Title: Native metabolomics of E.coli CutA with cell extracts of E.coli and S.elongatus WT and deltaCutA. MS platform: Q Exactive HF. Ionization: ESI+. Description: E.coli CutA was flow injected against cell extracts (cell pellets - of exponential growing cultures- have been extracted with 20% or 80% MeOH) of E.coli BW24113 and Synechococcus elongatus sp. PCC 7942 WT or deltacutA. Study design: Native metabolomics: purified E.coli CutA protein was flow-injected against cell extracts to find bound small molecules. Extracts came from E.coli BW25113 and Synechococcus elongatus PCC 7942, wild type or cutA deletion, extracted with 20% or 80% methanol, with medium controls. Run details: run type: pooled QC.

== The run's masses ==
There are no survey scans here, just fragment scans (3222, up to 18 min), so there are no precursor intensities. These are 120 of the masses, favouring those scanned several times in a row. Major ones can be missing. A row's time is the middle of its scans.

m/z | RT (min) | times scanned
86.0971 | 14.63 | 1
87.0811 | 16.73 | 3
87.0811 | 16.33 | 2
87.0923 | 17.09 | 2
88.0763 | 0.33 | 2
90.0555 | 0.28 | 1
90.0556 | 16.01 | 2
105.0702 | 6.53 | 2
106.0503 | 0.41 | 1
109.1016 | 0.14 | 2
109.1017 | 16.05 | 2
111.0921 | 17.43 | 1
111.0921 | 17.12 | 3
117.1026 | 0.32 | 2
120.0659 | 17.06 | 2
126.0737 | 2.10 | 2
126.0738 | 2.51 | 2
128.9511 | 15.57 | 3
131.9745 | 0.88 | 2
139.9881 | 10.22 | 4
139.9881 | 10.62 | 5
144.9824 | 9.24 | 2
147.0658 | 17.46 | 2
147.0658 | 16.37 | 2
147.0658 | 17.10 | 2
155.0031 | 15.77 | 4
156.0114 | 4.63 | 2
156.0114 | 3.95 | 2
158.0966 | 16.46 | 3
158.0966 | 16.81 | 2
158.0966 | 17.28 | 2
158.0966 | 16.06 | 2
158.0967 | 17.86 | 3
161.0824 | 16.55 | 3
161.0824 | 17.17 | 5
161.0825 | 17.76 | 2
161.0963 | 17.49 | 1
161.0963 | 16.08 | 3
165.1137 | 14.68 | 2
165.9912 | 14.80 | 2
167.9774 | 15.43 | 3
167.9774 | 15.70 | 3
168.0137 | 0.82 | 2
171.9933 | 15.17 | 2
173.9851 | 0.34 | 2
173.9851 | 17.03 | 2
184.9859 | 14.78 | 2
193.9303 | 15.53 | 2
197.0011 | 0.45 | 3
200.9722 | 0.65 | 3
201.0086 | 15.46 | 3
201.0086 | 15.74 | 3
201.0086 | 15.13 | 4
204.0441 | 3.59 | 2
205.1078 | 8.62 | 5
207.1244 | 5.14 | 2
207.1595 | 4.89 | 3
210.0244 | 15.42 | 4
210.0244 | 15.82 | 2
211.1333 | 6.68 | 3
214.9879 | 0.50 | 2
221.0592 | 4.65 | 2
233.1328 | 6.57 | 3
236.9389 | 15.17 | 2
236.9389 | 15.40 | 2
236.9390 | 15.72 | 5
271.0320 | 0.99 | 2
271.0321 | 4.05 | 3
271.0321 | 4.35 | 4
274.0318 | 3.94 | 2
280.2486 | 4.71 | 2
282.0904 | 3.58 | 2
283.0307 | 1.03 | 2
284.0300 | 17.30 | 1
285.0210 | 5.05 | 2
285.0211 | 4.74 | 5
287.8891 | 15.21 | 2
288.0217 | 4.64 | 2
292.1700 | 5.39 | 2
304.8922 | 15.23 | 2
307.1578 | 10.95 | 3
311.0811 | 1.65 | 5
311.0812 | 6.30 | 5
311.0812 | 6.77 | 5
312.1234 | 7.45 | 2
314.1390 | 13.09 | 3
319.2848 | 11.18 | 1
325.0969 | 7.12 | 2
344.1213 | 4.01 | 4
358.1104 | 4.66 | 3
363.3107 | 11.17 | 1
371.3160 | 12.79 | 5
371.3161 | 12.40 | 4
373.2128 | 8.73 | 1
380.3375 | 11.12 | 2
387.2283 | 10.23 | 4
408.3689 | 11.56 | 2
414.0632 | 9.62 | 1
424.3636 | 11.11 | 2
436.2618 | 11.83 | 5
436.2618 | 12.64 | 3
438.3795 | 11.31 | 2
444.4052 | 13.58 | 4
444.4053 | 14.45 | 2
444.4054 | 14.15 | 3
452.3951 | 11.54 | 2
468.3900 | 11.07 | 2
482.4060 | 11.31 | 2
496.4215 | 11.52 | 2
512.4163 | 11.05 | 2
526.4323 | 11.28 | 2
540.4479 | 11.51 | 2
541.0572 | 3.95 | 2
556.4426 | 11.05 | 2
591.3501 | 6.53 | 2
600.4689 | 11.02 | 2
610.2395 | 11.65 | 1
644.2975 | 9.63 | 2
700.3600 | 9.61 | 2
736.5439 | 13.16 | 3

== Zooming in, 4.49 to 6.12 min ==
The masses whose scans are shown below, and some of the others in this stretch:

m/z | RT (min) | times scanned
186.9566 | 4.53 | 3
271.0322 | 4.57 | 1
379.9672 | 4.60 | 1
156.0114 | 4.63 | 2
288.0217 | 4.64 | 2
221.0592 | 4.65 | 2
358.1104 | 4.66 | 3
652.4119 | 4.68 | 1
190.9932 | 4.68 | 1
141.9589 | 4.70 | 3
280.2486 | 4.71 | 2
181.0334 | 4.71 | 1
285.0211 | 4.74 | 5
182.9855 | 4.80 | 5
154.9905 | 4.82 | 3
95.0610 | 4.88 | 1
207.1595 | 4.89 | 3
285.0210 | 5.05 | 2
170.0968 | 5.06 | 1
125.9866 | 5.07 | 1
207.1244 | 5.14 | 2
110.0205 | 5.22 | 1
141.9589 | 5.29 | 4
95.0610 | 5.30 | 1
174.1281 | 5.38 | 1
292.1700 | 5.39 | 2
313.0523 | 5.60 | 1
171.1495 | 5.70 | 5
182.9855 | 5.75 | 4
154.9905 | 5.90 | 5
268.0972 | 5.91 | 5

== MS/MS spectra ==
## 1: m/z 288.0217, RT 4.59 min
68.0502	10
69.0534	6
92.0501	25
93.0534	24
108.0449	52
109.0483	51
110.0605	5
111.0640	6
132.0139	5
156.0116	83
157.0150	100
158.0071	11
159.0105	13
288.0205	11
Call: Composition C10H11ClN3O3S+; not identified further.
Peak formulas, by exact mass: m/z 68.0502 C4H6N+; m/z 92.0501 C6H6N+; m/z 108.0449 C6H6NO+; m/z 110.0605 C6H8NO+; m/z 156.0116 C6H6NO2S+; m/z 159.0105 C4H5N3O2S+•; m/z 288.0205 C10H11ClN3O3S+ precursor

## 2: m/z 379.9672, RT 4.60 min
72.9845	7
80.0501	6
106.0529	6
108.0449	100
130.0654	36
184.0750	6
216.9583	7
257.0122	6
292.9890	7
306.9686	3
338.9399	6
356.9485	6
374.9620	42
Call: Unknown.

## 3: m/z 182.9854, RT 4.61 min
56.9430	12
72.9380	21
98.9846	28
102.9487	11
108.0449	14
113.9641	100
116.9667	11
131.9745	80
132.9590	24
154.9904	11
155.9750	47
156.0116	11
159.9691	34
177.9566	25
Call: Reads as inorganic or metal-containing ion.

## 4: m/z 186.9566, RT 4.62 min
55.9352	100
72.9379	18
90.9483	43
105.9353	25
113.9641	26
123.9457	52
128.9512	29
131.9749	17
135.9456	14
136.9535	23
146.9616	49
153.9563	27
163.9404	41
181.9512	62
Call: Reads as inorganic or metal-containing ion.

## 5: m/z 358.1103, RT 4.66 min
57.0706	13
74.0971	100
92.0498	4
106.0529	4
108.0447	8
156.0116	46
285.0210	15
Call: Unassigned.

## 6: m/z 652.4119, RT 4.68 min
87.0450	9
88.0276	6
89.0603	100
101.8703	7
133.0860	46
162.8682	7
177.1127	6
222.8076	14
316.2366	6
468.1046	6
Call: [M+NH4]+ of C28H58O15, probably HO-PEG14-OH, OCCOCCOCCOCCOCCOCCOCCOCCOCCOCCOCCOCCOCCOCCO. Likely class: Organooxygen compounds.
Structure candidates for C28H58O15 [M+NH4]+, most likely first: HO-PEG14-OH, OCCOCCOCCOCCOCCOCCOCCOCCOCCOCCOCCOCCOCCOCCO (0.83); none of these (0.17)
Peak formulas, by exact mass: m/z 87.0450 C4H7O2+; m/z 89.0603 C4H9O2+; m/z 133.0860 C6H13O3+; m/z 177.1127 C8H17O4+

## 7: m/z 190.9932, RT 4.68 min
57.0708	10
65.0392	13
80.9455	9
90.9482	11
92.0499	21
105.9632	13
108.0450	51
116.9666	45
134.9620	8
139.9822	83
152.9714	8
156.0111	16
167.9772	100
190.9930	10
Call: Reads as inorganic or metal-containing ion.

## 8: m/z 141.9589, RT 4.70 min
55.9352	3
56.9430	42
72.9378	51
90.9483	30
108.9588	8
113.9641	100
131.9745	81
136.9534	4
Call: Reads as inorganic or metal-containing ion.

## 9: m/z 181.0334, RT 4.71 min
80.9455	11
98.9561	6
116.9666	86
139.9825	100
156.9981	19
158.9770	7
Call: Reads as inorganic or metal-containing ion.

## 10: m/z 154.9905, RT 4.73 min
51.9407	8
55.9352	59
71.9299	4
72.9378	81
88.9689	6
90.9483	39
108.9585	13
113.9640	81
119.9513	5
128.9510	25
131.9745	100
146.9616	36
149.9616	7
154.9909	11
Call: Reads as inorganic or metal-containing ion.

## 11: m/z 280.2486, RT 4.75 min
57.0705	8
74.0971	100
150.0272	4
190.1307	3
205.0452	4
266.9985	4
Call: Not annotated.

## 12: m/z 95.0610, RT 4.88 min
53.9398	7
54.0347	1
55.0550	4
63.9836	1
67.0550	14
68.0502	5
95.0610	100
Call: Mass differences fit HCN to 68.0502.

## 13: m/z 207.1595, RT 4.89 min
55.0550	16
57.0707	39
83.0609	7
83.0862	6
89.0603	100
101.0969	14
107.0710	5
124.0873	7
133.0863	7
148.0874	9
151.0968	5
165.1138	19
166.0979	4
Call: [M+H]+ of C10H22O4, probably Triethylene glycol monobutyl ether, CCCCOCCOCCOCCO. Likely class: Organooxygen compounds.
Structure candidates for C10H22O4 [M+H]+, most likely first: Triethylene glycol monobutyl ether, CCCCOCCOCCOCCO (0.87); none of these (0.13)
Peak formulas, by exact mass: m/z 55.0550 C4H7+; m/z 57.0707 C4H9+; m/z 83.0862 C6H11+; m/z 89.0603 C4H9O2+; m/z 101.0969 C6H13O+; m/z 107.0710 C4H11O3+; m/z 133.0863 C6H13O3+; m/z 151.0968 C6H15O4+; m/z 165.1138 C7H17O4+

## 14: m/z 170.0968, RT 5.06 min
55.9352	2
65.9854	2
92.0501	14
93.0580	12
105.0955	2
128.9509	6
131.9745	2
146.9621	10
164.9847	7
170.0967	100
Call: Composition C12H12N+; not identified further.

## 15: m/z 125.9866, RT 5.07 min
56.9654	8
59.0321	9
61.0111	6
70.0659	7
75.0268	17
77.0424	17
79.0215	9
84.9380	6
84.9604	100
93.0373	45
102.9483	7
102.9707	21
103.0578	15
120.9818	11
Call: Reads as inorganic or metal-containing ion.

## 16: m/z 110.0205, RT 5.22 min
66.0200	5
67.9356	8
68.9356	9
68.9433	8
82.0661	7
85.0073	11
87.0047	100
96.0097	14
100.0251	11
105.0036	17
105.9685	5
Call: Reads as inorganic or metal-containing ion.

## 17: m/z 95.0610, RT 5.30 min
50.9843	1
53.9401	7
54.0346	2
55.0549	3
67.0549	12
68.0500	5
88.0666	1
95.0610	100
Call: Ion C5H7N2+, likely [M+H]+ of C5H6N2; structure open.

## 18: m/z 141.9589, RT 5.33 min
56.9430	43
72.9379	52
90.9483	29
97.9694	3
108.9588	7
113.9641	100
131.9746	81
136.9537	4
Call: Reads as inorganic or metal-containing ion.

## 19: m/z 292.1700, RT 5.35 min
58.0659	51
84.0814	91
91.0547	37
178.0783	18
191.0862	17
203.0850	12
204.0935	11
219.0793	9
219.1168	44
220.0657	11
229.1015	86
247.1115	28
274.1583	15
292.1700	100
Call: Ion C20H22NO+, likely [M+H]+ of C20H21NO; structure open. Likely class: Dibenzocycloheptenes.
Structure candidates for C20H21NO [M+H]+, most likely first: CN(C)CCC=C1c2ccccc2C2OC2c2ccccc21 (0.24); CN(C)CCC=C1c2ccccc2CC(=O)c2ccccc21 (in silico) (0.14); none of these (0.62)
Peak formulas, by exact mass: m/z 58.0659 C3H8N+; m/z 84.0814 C5H10N+; m/z 91.0547 C7H7+; m/z 178.0783 C14H10+•; m/z 191.0862 C15H11+; m/z 204.0935 C16H12+•; m/z 219.1168 C17H15+; m/z 229.1015 C18H13+; m/z 292.1700 C20H22NO+ precursor

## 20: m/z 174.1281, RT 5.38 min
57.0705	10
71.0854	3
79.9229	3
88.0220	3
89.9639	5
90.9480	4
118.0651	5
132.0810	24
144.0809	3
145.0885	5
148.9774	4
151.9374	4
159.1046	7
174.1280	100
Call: Ion C12H16N+, likely [M+H]+ of C12H15N; structure open.
Structure candidates for C12H15N [M+H]+, most likely first: 2,2,4-Trimethyl-1,2-dihydroquinoline, CC1=CC(C)(C)Nc2ccccc21 (0.34); 3-tert-butyl-1H-indole, CC(C)(C)c1c[nH]c2ccccc12 (0.06); 2-tert-butyl-3H-indole, CC(C)(C)C1=Nc2ccccc2C1 (0.04); none of these (0.56)
Peak formulas, by exact mass: m/z 57.0705 C4H9+; m/z 71.0854 C5H11+; m/z 118.0651 C8H8N+; m/z 132.0810 C9H10N+; m/z 144.0809 C10H10N+; m/z 145.0885 C10H11N+•; m/z 159.1046 C11H13N+•; m/z 174.1280 C12H16N+ precursor

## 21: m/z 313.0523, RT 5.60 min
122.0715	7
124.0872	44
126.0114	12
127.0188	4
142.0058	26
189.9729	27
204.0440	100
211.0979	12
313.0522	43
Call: Composition C12H14ClN4O2S+; not identified further. Likely class: Benzene and substituted derivatives.
Peak formulas, by exact mass: m/z 122.0715 C6H8N3+; m/z 124.0872 C6H10N3+; m/z 126.0114 C6H5ClN+; m/z 142.0058 C6H5ClNO+; m/z 189.9729 C6H5ClNO2S+; m/z 211.0979 C12H11N4+; m/z 313.0522 C12H14ClN4O2S+ precursor

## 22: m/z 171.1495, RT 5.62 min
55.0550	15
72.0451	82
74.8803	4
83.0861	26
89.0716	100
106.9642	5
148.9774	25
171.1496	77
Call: Ion C9H19N2O+, likely [M+H]+ of C9H18N2O; structure open.
Structure candidates for C9H18N2O [M+H]+, most likely first: 3-Cyclohexyl-1,1-dimethylurea, CN(C)C(=O)NC1CCCCC1 (0.28); none of these (0.72)
Peak formulas, by exact mass: m/z 55.0550 C4H7+; m/z 72.0451 C3H6NO+; m/z 83.0861 C6H11+; m/z 89.0716 C3H9N2O+; m/z 171.1496 C9H19N2O+ precursor

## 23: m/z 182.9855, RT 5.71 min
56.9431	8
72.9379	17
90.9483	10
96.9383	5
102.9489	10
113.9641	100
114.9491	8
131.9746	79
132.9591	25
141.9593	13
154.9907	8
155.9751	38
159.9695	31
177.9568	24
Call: Reads as inorganic or metal-containing ion.

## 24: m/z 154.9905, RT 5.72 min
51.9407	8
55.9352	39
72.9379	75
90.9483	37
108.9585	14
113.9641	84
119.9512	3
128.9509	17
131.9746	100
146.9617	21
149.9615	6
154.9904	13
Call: Reads as inorganic or metal-containing ion.

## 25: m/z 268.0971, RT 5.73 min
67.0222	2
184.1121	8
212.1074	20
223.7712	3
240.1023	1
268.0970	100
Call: Composition C16H14NO3+; not identified further. Likely class: Coumarins and derivatives.
Peak formulas, by exact mass: m/z 184.1121 C13H14N+; m/z 212.1074 C14H14NO+; m/z 240.1023 C15H14NO2+; m/z 268.0970 C16H14NO3+ precursor

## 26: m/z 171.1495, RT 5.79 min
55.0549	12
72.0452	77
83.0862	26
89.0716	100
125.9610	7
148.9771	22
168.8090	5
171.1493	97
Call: Ion C9H19N2O+, likely [M+H]+ of C9H18N2O; structure open.
Structure candidates for C9H18N2O [M+H]+, most likely first: 3-Cyclohexyl-1,1-dimethylurea, CN(C)C(=O)NC1CCCCC1 (0.28); none of these (0.72)
Peak formulas, by exact mass: m/z 55.0549 C4H7+; m/z 72.0452 C3H6NO+; m/z 83.0862 C6H11+; m/z 89.0716 C3H9N2O+; m/z 171.1493 C9H19N2O+ precursor

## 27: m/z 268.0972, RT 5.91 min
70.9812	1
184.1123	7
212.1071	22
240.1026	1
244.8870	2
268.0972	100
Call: Composition C16H14NO3+; not identified further. Likely class: Coumarins and derivatives.
Peak formulas, by exact mass: m/z 184.1123 C13H14N+; m/z 212.1071 C14H14NO+; m/z 240.1026 C15H14NO2+; m/z 268.0972 C16H14NO3+ precursor

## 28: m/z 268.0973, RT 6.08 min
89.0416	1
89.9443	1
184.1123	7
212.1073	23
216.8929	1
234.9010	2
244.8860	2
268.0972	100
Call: Composition C16H14NO3+; not identified further. Likely class: Coumarins and derivatives.
Peak formulas, by exact mass: m/z 184.1123 C13H14N+; m/z 212.1073 C14H14NO+; m/z 268.0972 C16H14NO3+ precursor

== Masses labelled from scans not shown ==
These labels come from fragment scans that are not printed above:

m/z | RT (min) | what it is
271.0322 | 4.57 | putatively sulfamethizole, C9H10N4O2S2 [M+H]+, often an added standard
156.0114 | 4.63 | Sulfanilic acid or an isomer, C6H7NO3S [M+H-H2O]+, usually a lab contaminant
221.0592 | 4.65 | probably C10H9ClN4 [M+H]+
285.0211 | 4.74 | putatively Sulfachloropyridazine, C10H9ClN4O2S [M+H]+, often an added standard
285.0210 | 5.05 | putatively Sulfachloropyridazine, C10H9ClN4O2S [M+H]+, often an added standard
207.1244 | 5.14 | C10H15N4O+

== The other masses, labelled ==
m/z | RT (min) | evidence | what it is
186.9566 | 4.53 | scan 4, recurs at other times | probably an inorganic or metal-containing ion (perhaps background, or a peak's tail)
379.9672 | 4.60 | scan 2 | unknown
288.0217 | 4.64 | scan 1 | C10H11ClN3O3S+
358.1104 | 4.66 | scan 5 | unknown
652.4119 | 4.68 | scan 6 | likely HO-PEG14-OH, C28H58O15 [M+NH4]+, usually a lab contaminant
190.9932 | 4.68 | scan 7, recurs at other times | probably an inorganic or metal-containing ion (perhaps background, or a peak's tail)
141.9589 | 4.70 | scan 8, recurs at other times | probably an inorganic or metal-containing ion (perhaps background, or a peak's tail)
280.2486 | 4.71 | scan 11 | unknown
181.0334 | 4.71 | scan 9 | probably an inorganic or metal-containing ion
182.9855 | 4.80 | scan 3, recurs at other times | probably an inorganic or metal-containing ion (perhaps background, or a peak's tail)
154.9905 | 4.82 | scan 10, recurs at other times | probably an inorganic or metal-containing ion (perhaps background, or a peak's tail)
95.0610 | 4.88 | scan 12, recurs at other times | unknown (perhaps background, or a peak's tail)
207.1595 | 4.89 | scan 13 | likely Triethylene glycol monobutyl ether, C10H22O4 [M+H]+, usually a lab contaminant
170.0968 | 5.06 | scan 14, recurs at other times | probably C12H12N+ (perhaps background, or a peak's tail)
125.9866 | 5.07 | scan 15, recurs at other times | probably an inorganic or metal-containing ion (perhaps background, or a peak's tail)
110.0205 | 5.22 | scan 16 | probably an inorganic or metal-containing ion
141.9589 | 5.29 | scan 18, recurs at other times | probably an inorganic or metal-containing ion (perhaps background, or a peak's tail)
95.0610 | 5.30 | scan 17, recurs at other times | probably C5H6N2 [M+H]+ (perhaps background, or a peak's tail)
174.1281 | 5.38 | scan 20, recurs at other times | probably C12H15N [M+H]+ (perhaps background, or a peak's tail)
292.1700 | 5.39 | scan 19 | probably C20H21NO [M+H]+
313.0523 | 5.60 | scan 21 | C12H14ClN4O2S+
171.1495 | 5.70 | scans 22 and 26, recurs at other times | probably C9H18N2O [M+H]+ (perhaps background, or a peak's tail)
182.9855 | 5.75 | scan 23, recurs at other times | probably an inorganic or metal-containing ion (perhaps background, or a peak's tail)
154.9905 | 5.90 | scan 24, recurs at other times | probably an inorganic or metal-containing ion (perhaps background, or a peak's tail)
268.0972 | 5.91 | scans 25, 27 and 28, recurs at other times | C16H14NO3+ (perhaps background, or a peak's tail)